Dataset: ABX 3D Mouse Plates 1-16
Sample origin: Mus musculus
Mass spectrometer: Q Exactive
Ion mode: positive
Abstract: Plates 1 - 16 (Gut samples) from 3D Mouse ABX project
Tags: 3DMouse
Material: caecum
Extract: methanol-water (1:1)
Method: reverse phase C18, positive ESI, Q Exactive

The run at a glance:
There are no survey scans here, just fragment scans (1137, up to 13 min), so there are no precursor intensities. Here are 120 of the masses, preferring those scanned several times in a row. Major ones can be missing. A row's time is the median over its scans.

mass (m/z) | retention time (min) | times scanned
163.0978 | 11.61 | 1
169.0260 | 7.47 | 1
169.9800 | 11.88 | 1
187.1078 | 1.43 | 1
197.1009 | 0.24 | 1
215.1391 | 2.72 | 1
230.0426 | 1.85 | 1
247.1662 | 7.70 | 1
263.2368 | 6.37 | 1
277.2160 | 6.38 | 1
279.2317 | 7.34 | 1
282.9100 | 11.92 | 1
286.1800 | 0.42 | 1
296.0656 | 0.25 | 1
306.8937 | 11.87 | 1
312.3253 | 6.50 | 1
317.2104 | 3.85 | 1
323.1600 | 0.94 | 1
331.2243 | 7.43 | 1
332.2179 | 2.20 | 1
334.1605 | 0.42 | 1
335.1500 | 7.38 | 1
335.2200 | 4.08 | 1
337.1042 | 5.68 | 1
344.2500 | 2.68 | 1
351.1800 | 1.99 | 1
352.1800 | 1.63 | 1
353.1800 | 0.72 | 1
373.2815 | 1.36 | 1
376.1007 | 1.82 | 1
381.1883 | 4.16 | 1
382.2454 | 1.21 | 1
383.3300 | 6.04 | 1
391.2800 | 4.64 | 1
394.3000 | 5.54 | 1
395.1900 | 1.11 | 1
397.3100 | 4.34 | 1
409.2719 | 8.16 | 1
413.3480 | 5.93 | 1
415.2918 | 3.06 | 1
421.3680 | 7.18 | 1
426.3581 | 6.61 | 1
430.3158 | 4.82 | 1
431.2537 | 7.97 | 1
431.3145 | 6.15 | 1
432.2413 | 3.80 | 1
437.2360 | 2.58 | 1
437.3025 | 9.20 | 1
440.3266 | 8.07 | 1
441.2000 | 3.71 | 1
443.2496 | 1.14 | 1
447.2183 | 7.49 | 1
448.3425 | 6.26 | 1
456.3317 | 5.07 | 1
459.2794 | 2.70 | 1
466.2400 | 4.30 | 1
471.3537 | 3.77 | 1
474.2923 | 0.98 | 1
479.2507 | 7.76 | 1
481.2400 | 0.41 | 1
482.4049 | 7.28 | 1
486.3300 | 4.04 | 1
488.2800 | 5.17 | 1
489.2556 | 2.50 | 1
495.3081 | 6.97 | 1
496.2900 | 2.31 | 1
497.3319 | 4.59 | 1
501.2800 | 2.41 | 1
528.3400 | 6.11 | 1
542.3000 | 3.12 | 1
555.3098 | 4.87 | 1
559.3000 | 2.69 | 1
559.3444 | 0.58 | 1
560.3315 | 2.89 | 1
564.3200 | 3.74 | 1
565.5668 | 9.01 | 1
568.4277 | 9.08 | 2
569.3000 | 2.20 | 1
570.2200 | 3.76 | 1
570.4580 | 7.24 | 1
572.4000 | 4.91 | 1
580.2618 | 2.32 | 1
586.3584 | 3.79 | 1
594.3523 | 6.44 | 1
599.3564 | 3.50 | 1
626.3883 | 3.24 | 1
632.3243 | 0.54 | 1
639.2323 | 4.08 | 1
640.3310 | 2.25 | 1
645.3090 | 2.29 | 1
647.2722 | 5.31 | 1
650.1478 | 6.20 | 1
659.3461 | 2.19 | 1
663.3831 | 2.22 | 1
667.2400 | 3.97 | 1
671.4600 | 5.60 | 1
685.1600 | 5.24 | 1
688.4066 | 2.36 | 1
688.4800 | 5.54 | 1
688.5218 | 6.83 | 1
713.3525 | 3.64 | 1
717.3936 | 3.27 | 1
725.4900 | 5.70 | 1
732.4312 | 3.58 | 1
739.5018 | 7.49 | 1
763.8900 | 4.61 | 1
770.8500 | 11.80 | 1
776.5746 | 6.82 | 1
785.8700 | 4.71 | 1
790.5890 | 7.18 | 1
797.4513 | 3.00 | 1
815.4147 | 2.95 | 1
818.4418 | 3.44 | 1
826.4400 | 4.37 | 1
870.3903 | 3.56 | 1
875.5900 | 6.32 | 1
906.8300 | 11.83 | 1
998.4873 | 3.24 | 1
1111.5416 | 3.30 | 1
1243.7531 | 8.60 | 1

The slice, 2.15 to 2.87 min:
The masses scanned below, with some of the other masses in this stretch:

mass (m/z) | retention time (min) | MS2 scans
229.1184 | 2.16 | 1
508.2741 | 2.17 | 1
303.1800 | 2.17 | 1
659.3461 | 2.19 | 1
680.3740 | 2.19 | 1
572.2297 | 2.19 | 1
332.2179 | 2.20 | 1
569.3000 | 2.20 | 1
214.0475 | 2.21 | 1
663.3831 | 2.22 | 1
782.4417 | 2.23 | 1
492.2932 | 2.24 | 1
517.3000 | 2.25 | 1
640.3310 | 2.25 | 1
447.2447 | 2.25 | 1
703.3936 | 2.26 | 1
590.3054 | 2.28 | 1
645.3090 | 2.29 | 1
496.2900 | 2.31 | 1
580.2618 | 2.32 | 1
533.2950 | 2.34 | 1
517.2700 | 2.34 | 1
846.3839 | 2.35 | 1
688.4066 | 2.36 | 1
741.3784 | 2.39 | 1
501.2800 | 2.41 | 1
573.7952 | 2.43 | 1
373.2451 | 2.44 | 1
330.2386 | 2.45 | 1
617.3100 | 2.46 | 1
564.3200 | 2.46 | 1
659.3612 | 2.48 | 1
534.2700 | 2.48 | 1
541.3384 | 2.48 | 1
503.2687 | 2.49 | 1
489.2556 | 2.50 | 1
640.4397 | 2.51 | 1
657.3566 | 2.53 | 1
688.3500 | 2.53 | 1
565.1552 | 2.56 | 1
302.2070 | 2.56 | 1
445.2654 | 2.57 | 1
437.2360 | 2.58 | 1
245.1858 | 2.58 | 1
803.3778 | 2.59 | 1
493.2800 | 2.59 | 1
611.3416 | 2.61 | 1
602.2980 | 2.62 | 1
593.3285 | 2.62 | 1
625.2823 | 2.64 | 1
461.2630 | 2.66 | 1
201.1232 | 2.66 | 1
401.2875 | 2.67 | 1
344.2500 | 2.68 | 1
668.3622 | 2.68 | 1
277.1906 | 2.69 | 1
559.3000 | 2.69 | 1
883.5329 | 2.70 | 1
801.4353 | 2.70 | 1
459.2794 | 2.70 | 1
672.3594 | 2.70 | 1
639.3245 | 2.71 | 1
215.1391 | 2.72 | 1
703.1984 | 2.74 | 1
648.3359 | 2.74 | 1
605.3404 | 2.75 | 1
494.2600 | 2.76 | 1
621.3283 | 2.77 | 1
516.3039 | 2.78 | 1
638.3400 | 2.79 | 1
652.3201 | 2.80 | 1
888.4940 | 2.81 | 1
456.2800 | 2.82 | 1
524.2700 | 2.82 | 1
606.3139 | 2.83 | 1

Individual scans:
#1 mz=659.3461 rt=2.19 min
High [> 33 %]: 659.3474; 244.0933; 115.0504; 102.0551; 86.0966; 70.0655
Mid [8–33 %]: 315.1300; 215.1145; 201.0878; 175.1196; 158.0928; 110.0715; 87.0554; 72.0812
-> Small ions: 115.0504 C4H7N2O2+, 102.0551 C4H8NO2+, 87.0554 C3H7N2O+, 86.0966 C5H12N+, 72.0812 C4H10N+, 70.0655 C4H8N+. Commonly read as 86.0966 (leucine or isoleucine immonium), 70.0655 (proline immonium), though other structures fit.

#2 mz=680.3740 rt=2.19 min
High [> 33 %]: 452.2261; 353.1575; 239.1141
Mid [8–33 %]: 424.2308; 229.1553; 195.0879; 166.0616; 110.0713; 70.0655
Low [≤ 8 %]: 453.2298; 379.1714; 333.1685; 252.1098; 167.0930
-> C30H50N9O9+; most likely C30H49N9O9 as [M+H]+. No structure assigned.
Assigned peaks:
  252.1098 C10H14N5O3+
  239.1141 C10H15N4O3+
  229.1553 C11H21N2O3+
  195.0879 C8H11N4O2+
  167.0930 C7H11N4O+
  166.0616 C7H8N3O2+
  110.0713 C5H8N3+
  70.0655 C4H8N+

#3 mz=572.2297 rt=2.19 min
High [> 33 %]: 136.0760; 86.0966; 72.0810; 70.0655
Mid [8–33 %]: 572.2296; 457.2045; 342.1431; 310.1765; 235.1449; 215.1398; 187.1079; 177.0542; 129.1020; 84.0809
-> Best ion formula, uncertain: C25H35N5NaO9+.
Assigned peaks:
  572.2296 C25H35N5NaO9+ precursor
  457.2045 C21H30N4NaO6+
  342.1431 C16H21N3NaO4+
  187.1079 C8H15N2O3+
  177.0542 C10H9O3+
  136.0760 C8H10NO+
  86.0966 C5H12N+
  84.0809 C5H10N+
  72.0810 C4H10N+
  70.0655 C4H8N+

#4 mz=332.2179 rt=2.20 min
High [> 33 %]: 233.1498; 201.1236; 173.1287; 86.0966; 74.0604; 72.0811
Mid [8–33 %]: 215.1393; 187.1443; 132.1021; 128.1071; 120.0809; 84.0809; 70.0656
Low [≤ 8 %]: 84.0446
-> C15H30N3O5+; most likely C15H29N3O5 as [M+H]+. No structure assigned. Class: Polypeptides.
Assigned peaks:
  233.1498 C10H21N2O4+
  215.1393 C10H19N2O3+
  201.1236 C9H17N2O3+
  187.1443 C9H19N2O2+
  173.1287 C8H17N2O2+
  132.1021 C6H14NO2+
  128.1071 C7H14NO+
  120.0809 C8H10N+
  86.0966 C5H12N+
  84.0809 C5H10N+
  84.0446 C4H6NO+
  74.0604 C3H8NO+
  72.0811 C4H10N+
  70.0656 C4H8N+
Chance of each structure for C15H29N3O5 [M+H]+:
  Leu-Thr-Val, CC(C)CC(N)C(=O)NC(C(=O)NC(C(=O)O)C(C)C)C(C)O: 0.07
  Val-Thr-Leu, CC(C)CC(NC(=O)C(NC(=O)C(N)C(C)C)C(C)O)C(=O)O: 0.07
  other: 0.86

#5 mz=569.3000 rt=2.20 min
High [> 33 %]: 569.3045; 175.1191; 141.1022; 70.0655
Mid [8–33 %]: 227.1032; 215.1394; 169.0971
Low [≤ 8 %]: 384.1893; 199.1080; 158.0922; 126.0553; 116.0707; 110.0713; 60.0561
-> Small ions: 158.0922 C6H12N3O2+, 126.0553 C6H8NO2+, 116.0707 C5H10NO2+, 110.0713 C5H8N3+, 70.0655 C4H8N+. Commonly read as 70.0655 (proline immonium), though other structures fit.

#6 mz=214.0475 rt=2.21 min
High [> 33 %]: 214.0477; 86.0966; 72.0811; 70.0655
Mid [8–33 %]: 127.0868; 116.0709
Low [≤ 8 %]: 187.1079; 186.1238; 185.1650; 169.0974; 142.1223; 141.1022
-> Best ion formula, uncertain: C10H9NNaO3+. This ion alone may not settle the call. Some main peaks are unassigned, so the spectrum may be mixed.

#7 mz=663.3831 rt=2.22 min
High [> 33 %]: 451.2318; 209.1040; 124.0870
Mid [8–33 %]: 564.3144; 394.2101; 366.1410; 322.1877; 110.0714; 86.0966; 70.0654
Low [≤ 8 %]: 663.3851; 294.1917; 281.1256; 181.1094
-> Best ion formula, uncertain: C31H51N8O8+. This ion alone may not settle the call.
Assigned peaks:
  663.3851 C31H51N8O8+ precursor
  564.3144 C26H42N7O7+
  394.2101 C18H28N5O5+
  366.1410 C15H20N5O6+
  209.1040 C9H13N4O2+
  181.1094 C8H13N4O+
  124.0870 C6H10N3+
  110.0714 C5H8N3+
  86.0966 C5H12N+
  70.0654 C4H8N+

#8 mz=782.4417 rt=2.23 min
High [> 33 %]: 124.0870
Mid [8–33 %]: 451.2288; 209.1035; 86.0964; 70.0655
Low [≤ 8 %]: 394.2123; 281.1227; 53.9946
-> Best ion formula, uncertain: C35H60N9O11+.
Assigned peaks:
  281.1227 C11H21O8+
  209.1035 C9H13N4O2+
  124.0870 C6H10N3+
  86.0964 C5H12N+
  70.0655 C4H8N+

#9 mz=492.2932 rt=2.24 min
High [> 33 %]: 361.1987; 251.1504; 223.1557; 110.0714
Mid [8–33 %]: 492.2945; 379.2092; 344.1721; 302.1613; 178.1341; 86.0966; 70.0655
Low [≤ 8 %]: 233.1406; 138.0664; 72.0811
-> Small ions: 110.0714 C5H8N3+, 86.0966 C5H12N+, 72.0811 C4H10N+, 70.0655 C4H8N+. Commonly read as 110.0714 (histidine immonium), 86.0966 (leucine or isoleucine immonium), 70.0655 (proline immonium), though other structures fit.

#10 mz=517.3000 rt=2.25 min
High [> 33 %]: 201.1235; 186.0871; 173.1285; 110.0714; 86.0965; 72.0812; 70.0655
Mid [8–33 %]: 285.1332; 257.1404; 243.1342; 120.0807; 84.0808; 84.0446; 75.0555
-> C22H41N6O8+; most likely C22H40N6O8 as [M+H]+. No structure assigned.
Assigned peaks:
  285.1332 C14H21O6+
  257.1404 C14H17N4O+
  243.1342 C11H19N2O4+
  201.1235 C9H17N2O3+
  186.0871 C7H12N3O3+
  173.1285 C8H17N2O2+
  120.0807 C8H10N+
  110.0714 C5H8N3+
  86.0965 C5H12N+
  84.0808 C5H10N+
  84.0446 C4H6NO+
  75.0555 C2H7N2O+
  72.0812 C4H10N+
  70.0655 C4H8N+

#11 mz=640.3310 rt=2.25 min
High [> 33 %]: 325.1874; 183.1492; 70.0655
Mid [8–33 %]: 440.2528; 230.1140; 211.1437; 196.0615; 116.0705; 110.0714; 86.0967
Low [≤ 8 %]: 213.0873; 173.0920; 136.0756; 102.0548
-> C28H46N7O10+; most likely C28H45N7O10 as [M+H]+. No structure assigned. Class: Polypeptides.
Assigned peaks:
  213.0873 C9H13N2O4+
  211.1437 C11H19N2O2+
  183.1492 C10H19N2O+
  173.0920 C7H13N2O3+
  136.0756 C8H10NO+
  116.0705 C5H10NO2+
  110.0714 C5H8N3+
  102.0548 C4H8NO2+
  86.0967 C5H12N+
  70.0655 C4H8N+

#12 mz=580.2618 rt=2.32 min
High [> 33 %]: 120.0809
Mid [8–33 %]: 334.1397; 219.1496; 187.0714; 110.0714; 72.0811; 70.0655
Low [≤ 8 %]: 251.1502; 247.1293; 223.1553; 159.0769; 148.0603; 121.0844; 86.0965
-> C26H38N5O10+; most likely C26H37N5O10 as [M+H]+. No structure assigned. Class: Polypeptides.
Assigned peaks:
  334.1397 C16H20N3O5+
  247.1293 C10H19N2O5+
  219.1496 C13H19N2O+
  187.0714 C7H11N2O4+
  148.0603 C5H10NO4+
  120.0809 C8H10N+
  110.0714 C5H8N3+
  86.0965 C5H12N+
  72.0811 C4H10N+
  70.0655 C4H8N+
Chance of each structure for C26H37N5O10 [M+H]+:
  CC(N)C(=O)NC(CC(=O)O)C(=O)NC(Cc1ccccc1)C(=O)NC(C(=O)NC(CCC(=O)O)C(=O)O)C(C)C (in silico): 0.16
  other: 0.84

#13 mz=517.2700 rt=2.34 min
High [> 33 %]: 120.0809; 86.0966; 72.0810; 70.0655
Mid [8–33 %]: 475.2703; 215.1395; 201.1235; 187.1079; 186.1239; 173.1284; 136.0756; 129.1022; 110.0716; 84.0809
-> Small ions: 120.0809 C8H10N+, 86.0966 C5H12N+, 84.0809 C5H10N+, 72.0810 C4H10N+, 70.0655 C4H8N+. Commonly read as 120.0809 (phenylalanine immonium), 86.0966 (leucine or isoleucine immonium), 84.0809 (lysine or pipecolate immonium), though other structures fit.

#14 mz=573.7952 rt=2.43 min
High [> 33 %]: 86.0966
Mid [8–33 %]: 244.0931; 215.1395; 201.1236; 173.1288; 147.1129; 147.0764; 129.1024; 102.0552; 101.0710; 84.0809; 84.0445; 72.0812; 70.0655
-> Small ions: 173.1288 C8H17N2O2+, 147.1129 C6H15N2O2+, 147.0764 C5H11N2O3+, 102.0552 C4H8NO2+, 101.0710 C4H9N2O+, 86.0966 C5H12N+, 84.0809 C5H10N+, 84.0445 C4H6NO+, 72.0812 C4H10N+, 70.0655 C4H8N+. Commonly read as 86.0966 (leucine or isoleucine immonium), 84.0809 (lysine or pipecolate immonium), 84.0445 (glutamate or glutamine fragment), though other structures fit.

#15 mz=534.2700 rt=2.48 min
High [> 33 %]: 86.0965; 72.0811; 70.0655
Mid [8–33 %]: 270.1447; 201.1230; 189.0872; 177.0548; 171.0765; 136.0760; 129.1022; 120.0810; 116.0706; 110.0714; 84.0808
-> Small ions: 171.0765 C7H11N2O3+, 136.0760 C8H10NO+, 120.0810 C8H10N+, 116.0706 C5H10NO2+, 110.0714 C5H8N3+, 86.0965 C5H12N+, 84.0808 C5H10N+, 72.0811 C4H10N+, 70.0655 C4H8N+. Commonly read as 86.0965 (leucine or isoleucine immonium), 84.0808 (lysine or pipecolate immonium), 70.0655 (proline immonium), though other structures fit.

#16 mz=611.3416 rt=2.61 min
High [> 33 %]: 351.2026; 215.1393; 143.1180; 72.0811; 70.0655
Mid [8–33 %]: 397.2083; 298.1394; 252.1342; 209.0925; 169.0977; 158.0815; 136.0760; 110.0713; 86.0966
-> C28H47N6O9+; most likely C28H46N6O9 as [M+H]+. No structure assigned. Class: Polypeptides.
Assigned peaks:
  397.2083 C18H29N4O6+
  298.1394 C13H20N3O5+
  252.1342 C12H18N3O3+
  215.1393 C10H19N2O3+
  209.0925 C10H13N2O3+
  169.0977 C8H13N2O2+
  158.0815 C7H12NO3+
  143.1180 C7H15N2O+
  136.0760 C8H10NO+
  110.0713 C5H8N3+
  86.0966 C5H12N+
  72.0811 C4H10N+
  70.0655 C4H8N+
Chance of each structure for C28H46N6O9 [M+H]+:
  CC(NC(=O)C1CCCN1C(=O)C(N)CCC(=O)O)C(=O)NC(C(=O)N1CCCC1C(=O)NC(C(=O)O)C(C)C)C(C)C (in silico): 0.17
  other: 0.83

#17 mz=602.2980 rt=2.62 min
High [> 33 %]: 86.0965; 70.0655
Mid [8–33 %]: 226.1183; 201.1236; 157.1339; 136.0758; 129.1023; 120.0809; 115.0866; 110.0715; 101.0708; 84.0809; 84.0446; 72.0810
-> Small ions: 157.1339 C8H17N2O+, 136.0758 C8H10NO+, 120.0809 C8H10N+, 115.0866 C5H11N2O+, 101.0708 C4H9N2O+, 86.0965 C5H12N+, 84.0809 C5H10N+, 84.0446 C4H6NO+, 72.0810 C4H10N+, 70.0655 C4H8N+. Commonly read as 86.0965 (leucine or isoleucine immonium), 84.0446 (glutamate or glutamine fragment), 70.0655 (proline immonium), though other structures fit.

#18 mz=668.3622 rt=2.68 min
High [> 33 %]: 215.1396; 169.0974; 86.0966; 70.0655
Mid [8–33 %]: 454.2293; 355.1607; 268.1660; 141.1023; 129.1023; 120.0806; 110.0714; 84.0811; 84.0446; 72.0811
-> C30H50N7O10+; most likely C30H49N7O10 as [M+H]+. No structure assigned.
Assigned peaks:
  454.2293 C20H32N5O7+
  268.1660 C13H22N3O3+
  215.1396 C10H19N2O3+
  169.0974 C8H13N2O2+
  141.1023 C7H13N2O+
  120.0806 C8H10N+
  110.0714 C5H8N3+
  86.0966 C5H12N+
  84.0811 C5H10N+
  84.0446 C4H6NO+
  72.0811 C4H10N+
  70.0655 C4H8N+

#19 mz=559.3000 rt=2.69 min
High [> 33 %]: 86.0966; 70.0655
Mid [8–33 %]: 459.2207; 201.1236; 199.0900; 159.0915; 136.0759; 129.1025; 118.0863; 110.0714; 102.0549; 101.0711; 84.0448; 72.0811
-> Small ions: 159.0915 C10H11N2+, 136.0759 C8H10NO+, 118.0863 C5H12NO2+, 110.0714 C5H8N3+, 102.0549 C4H8NO2+, 101.0711 C4H9N2O+, 86.0966 C5H12N+, 84.0448 C4H6NO+, 72.0811 C4H10N+, 70.0655 C4H8N+. Commonly read as 159.0915 (tryptophan immonium), 86.0966 (leucine or isoleucine immonium), 70.0655 (proline immonium), though other structures fit.

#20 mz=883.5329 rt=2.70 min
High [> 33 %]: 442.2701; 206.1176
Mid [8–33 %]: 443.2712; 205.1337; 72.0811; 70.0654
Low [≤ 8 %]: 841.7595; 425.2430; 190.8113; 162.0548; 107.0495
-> Ion formula C50H71N6O8+; adduct and structure open.
Assigned peaks:
  442.2701 C25H36N3O4+
  425.2430 C25H33N2O4+
  206.1176 C12H16NO2+
  205.1337 C12H17N2O+
  162.0548 C9H8NO2+
  107.0495 C7H7O+
  72.0811 C4H10N+
  70.0654 C4H8N+

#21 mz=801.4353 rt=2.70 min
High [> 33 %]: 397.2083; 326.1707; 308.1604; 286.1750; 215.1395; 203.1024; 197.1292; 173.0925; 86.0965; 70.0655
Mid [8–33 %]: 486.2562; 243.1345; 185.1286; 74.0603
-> Small ions: 86.0965 C5H12N+, 74.0603 C3H8NO+, 70.0655 C4H8N+. Commonly read as 86.0965 (leucine or isoleucine immonium), 70.0655 (proline immonium), though other structures fit.

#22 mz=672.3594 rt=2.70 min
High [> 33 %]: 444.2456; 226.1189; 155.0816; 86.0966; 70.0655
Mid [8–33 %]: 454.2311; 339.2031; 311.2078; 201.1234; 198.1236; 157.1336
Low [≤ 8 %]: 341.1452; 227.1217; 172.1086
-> Best ion formula, uncertain: C29H50N7O11+.
Assigned peaks:
  226.1189 C10H16N3O3+
  201.1234 C9H17N2O3+
  198.1236 C9H16N3O2+
  172.1086 C7H14N3O2+
  157.1336 C8H17N2O+
  155.0816 C7H11N2O2+
  86.0966 C5H12N+
  70.0655 C4H8N+

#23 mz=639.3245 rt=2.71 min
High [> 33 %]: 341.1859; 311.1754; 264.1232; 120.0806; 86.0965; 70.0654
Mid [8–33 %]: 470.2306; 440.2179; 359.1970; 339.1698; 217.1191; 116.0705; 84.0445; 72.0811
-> C30H47N4O11+; most likely C30H46N4O11 as [M+H]+. No structure assigned.
Assigned peaks:
  470.2306 C27H34O7+•
  359.1970 C20H27N2O4+
  341.1859 C20H25N2O3+
  339.1698 C20H23N2O3+
  311.1754 C19H23N2O2+
  264.1232 C14H18NO4+
  217.1191 C9H17N2O4+
  120.0806 C8H10N+
  116.0705 C5H10NO2+
  86.0965 C5H12N+
  84.0445 C4H6NO+
  72.0811 C4H10N+
  70.0654 C4H8N+
Chance of each structure for C30H46N4O11 [M+H]+:
  CC(C)CC(NC(=O)C(Cc1ccccc1)NCC(=O)C(O)C(O)C(O)CO)C(=O)NC(C(=O)N1CCCC1C(=O)O)C(C)O (in silico): 0.11
  other: 0.89

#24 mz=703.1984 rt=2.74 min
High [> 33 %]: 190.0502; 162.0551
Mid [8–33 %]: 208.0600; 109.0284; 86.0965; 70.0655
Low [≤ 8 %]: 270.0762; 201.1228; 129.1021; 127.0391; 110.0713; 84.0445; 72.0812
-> Small ions: 110.0713 C5H8N3+, 86.0965 C5H12N+, 70.0655 C4H8N+. Commonly read as 86.0965 (leucine or isoleucine immonium), 70.0655 (proline immonium), though other structures fit.

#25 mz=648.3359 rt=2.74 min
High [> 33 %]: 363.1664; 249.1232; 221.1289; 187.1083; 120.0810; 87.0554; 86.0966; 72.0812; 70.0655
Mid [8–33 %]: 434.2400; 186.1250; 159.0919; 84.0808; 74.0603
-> Small ions: 159.0919 C10H11N2+, 120.0810 C8H10N+, 87.0554 C3H7N2O+, 86.0966 C5H12N+, 84.0808 C5H10N+, 74.0603 C3H8NO+, 72.0812 C4H10N+, 70.0655 C4H8N+. Commonly read as 159.0919 (tryptophan immonium), 120.0810 (phenylalanine immonium), 86.0966 (leucine or isoleucine immonium), though other structures fit.

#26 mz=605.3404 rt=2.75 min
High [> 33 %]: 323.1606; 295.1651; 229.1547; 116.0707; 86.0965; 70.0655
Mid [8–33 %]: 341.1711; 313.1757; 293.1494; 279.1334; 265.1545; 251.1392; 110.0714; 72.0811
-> C27H49N4O11+; most likely C27H48N4O11 as [M+H]+. No structure assigned. Class: Carboxylic acids and derivatives.
Assigned peaks:
  341.1711 C16H25N2O6+
  323.1606 C16H23N2O5+
  313.1757 C15H25N2O5+
  295.1651 C15H23N2O4+
  293.1494 C15H21N2O4+
  279.1334 C14H19N2O4+
  265.1545 C14H21N2O3+
  251.1392 C13H19N2O3+
  229.1547 C11H21N2O3+
  116.0707 C5H10NO2+
  110.0714 C5H8N3+
  86.0965 C5H12N+
  72.0811 C4H10N+
  70.0655 C4H8N+

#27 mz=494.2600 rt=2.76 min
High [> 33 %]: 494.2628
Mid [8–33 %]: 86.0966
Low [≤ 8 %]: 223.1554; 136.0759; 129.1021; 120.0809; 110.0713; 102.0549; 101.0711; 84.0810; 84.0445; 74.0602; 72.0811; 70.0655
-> C23H36N5O7+; most likely C23H35N5O7 as [M+H]+. No structure assigned. A better scan would help confirm this.
Assigned peaks:
  494.2628 C23H36N5O7+ precursor
  136.0759 C8H10NO+
  120.0809 C8H10N+
  110.0713 C5H8N3+
  102.0549 C4H8NO2+
  101.0711 C4H9N2O+
  86.0966 C5H12N+
  84.0810 C5H10N+
  84.0445 C4H6NO+
  74.0602 C3H8NO+
  72.0811 C4H10N+
  70.0655 C4H8N+
Chance of each structure for C23H35N5O7 [M+H]+:
  CCC(C)C(NC(=O)C(N)CO)C(=O)NC(Cc1ccccc1)C(=O)NC(CCC(N)=O)C(=O)O (in silico): 0.06
  CC(C)CC(NC(=O)C(N)CO)C(=O)NC(Cc1ccccc1)C(=O)NC(CCC(N)=O)C(=O)O (in silico): 0.04
  other: 0.90

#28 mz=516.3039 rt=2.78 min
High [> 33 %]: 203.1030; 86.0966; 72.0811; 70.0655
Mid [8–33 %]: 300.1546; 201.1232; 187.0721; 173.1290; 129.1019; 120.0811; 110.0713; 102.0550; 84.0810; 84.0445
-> C23H42N5O8+; most likely C23H41N5O8 as [M+H]+. No structure assigned.
Assigned peaks:
  300.1546 C13H22N3O5+
  203.1030 C8H15N2O4+
  201.1232 C9H17N2O3+
  187.0721 C7H11N2O4+
  173.1290 C8H17N2O2+
  120.0811 C8H10N+
  110.0713 C5H8N3+
  102.0550 C4H8NO2+
  86.0966 C5H12N+
  84.0810 C5H10N+
  84.0445 C4H6NO+
  72.0811 C4H10N+
  70.0655 C4H8N+

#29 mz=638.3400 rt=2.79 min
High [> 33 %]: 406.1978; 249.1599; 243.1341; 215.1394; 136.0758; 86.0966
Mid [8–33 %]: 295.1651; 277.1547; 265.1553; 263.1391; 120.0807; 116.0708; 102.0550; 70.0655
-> C30H48N5O10+; most likely C30H47N5O10 as [M+H]+. No structure assigned.
Assigned peaks:
  406.1978 C20H28N3O6+
  295.1651 C15H23N2O4+
  277.1547 C15H21N2O3+
  265.1553 C14H21N2O3+
  263.1391 C14H19N2O3+
  249.1599 C14H21N2O2+
  243.1341 C11H19N2O4+
  215.1394 C10H19N2O3+
  136.0758 C8H10NO+
  120.0807 C8H10N+
  116.0708 C5H10NO2+
  102.0550 C4H8NO2+
  86.0966 C5H12N+
  70.0655 C4H8N+

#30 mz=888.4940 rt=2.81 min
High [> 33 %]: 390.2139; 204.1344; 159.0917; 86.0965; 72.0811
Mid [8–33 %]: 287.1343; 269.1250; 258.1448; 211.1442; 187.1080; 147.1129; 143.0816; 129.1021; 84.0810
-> Best ion formula, uncertain: C41H66N11O11+.
Assigned peaks:
  258.1448 C11H20N3O4+
  211.1442 C11H19N2O2+
  204.1344 C8H18N3O3+
  187.1080 C8H15N2O3+
  159.0917 C10H11N2+
  147.1129 C6H15N2O2+
  143.0816 C6H11N2O2+
  86.0965 C5H12N+
  84.0810 C5H10N+
  72.0811 C4H10N+

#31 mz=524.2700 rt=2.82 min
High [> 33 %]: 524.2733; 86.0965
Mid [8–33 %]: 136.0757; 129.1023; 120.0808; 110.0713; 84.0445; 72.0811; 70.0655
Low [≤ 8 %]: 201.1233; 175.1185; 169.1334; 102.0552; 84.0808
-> Small ions: 120.0808 C8H10N+, 110.0713 C5H8N3+, 102.0552 C4H8NO2+, 86.0965 C5H12N+, 84.0808 C5H10N+, 84.0445 C4H6NO+, 72.0811 C4H10N+, 70.0655 C4H8N+. Commonly read as 120.0808 (phenylalanine immonium), 110.0713 (histidine immonium), 86.0965 (leucine or isoleucine immonium), though other structures fit.

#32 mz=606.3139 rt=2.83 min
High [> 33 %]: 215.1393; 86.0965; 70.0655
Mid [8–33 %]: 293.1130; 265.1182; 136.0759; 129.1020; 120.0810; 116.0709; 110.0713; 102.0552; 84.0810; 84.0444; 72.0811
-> Ion formula C29H44N5O9+; adduct and structure open. Class: Polypeptides.
Assigned peaks:
  293.1130 C14H17N2O5+
  265.1182 C13H17N2O4+
  215.1393 C10H19N2O3+
  136.0759 C8H10NO+
  120.0810 C8H10N+
  116.0709 C5H10NO2+
  110.0713 C5H8N3+
  102.0552 C4H8NO2+
  86.0965 C5H12N+
  84.0810 C5H10N+
  84.0444 C4H6NO+
  72.0811 C4H10N+
  70.0655 C4H8N+

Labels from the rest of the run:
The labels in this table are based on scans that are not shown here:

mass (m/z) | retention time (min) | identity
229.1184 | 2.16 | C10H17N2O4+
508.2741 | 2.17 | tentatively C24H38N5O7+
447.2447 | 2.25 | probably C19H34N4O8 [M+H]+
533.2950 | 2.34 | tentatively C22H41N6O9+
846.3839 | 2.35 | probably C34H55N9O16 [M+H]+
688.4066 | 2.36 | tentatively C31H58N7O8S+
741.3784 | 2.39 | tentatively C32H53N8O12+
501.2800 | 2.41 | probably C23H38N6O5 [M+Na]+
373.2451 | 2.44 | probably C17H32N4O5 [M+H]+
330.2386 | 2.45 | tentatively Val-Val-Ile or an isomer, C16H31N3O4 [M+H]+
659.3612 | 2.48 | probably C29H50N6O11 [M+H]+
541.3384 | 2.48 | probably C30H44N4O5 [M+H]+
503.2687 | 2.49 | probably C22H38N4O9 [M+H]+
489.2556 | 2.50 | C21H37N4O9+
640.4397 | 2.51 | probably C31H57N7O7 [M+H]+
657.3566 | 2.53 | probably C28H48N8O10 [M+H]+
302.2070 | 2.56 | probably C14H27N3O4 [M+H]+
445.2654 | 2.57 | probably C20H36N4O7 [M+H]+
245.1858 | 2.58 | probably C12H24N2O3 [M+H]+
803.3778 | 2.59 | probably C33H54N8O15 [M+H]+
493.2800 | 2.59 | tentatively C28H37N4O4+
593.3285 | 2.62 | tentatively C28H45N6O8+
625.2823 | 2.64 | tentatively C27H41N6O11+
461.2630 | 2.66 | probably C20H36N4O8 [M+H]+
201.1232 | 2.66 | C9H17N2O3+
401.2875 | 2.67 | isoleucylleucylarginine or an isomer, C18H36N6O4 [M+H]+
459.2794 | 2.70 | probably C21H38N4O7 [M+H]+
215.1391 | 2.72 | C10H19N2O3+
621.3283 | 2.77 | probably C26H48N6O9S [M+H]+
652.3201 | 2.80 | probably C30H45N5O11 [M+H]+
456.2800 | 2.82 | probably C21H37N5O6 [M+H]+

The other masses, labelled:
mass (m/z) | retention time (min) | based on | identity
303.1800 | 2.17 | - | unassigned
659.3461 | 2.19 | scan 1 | unassigned
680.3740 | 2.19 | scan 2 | probably C30H49N9O9 [M+H]+
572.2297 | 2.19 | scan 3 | tentatively C25H35N5NaO9+
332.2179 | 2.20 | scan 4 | probably C15H29N3O5 [M+H]+
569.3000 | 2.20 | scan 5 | unassigned
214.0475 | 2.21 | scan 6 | tentatively C10H9NNaO3+ (the spectrum may be mixed)
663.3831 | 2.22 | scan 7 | tentatively C31H51N8O8+
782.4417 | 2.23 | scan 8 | tentatively C35H60N9O11+
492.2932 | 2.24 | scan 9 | unassigned
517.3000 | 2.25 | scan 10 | probably C22H40N6O8 [M+H]+
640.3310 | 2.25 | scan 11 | probably C28H45N7O10 [M+H]+
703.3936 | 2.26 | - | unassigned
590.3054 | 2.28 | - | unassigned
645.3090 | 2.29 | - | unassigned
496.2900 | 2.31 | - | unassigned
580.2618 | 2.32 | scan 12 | probably C26H37N5O10 [M+H]+
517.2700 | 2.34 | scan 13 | unassigned
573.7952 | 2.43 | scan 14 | unassigned
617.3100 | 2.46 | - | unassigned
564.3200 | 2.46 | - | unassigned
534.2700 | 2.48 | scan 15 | unassigned
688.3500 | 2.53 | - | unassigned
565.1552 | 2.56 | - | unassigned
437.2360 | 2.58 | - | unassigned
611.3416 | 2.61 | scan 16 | probably C28H46N6O9 [M+H]+
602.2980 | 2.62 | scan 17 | unassigned
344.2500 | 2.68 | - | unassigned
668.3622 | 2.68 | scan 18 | probably C30H49N7O10 [M+H]+
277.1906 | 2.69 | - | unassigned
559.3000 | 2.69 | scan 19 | unassigned
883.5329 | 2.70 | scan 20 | C50H71N6O8+
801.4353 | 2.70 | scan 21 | unassigned
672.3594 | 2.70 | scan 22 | tentatively C29H50N7O11+
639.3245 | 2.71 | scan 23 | probably C30H46N4O11 [M+H]+
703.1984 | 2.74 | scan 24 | unassigned
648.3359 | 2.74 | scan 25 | unassigned
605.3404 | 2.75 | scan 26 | probably C27H48N4O11 [M+H]+
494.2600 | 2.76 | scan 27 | probably C23H35N5O7 [M+H]+
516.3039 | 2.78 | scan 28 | probably C23H41N5O8 [M+H]+
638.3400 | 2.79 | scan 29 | probably C30H47N5O10 [M+H]+
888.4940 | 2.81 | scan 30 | tentatively C41H66N11O11+
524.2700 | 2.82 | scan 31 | unassigned
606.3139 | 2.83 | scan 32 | C29H44N5O9+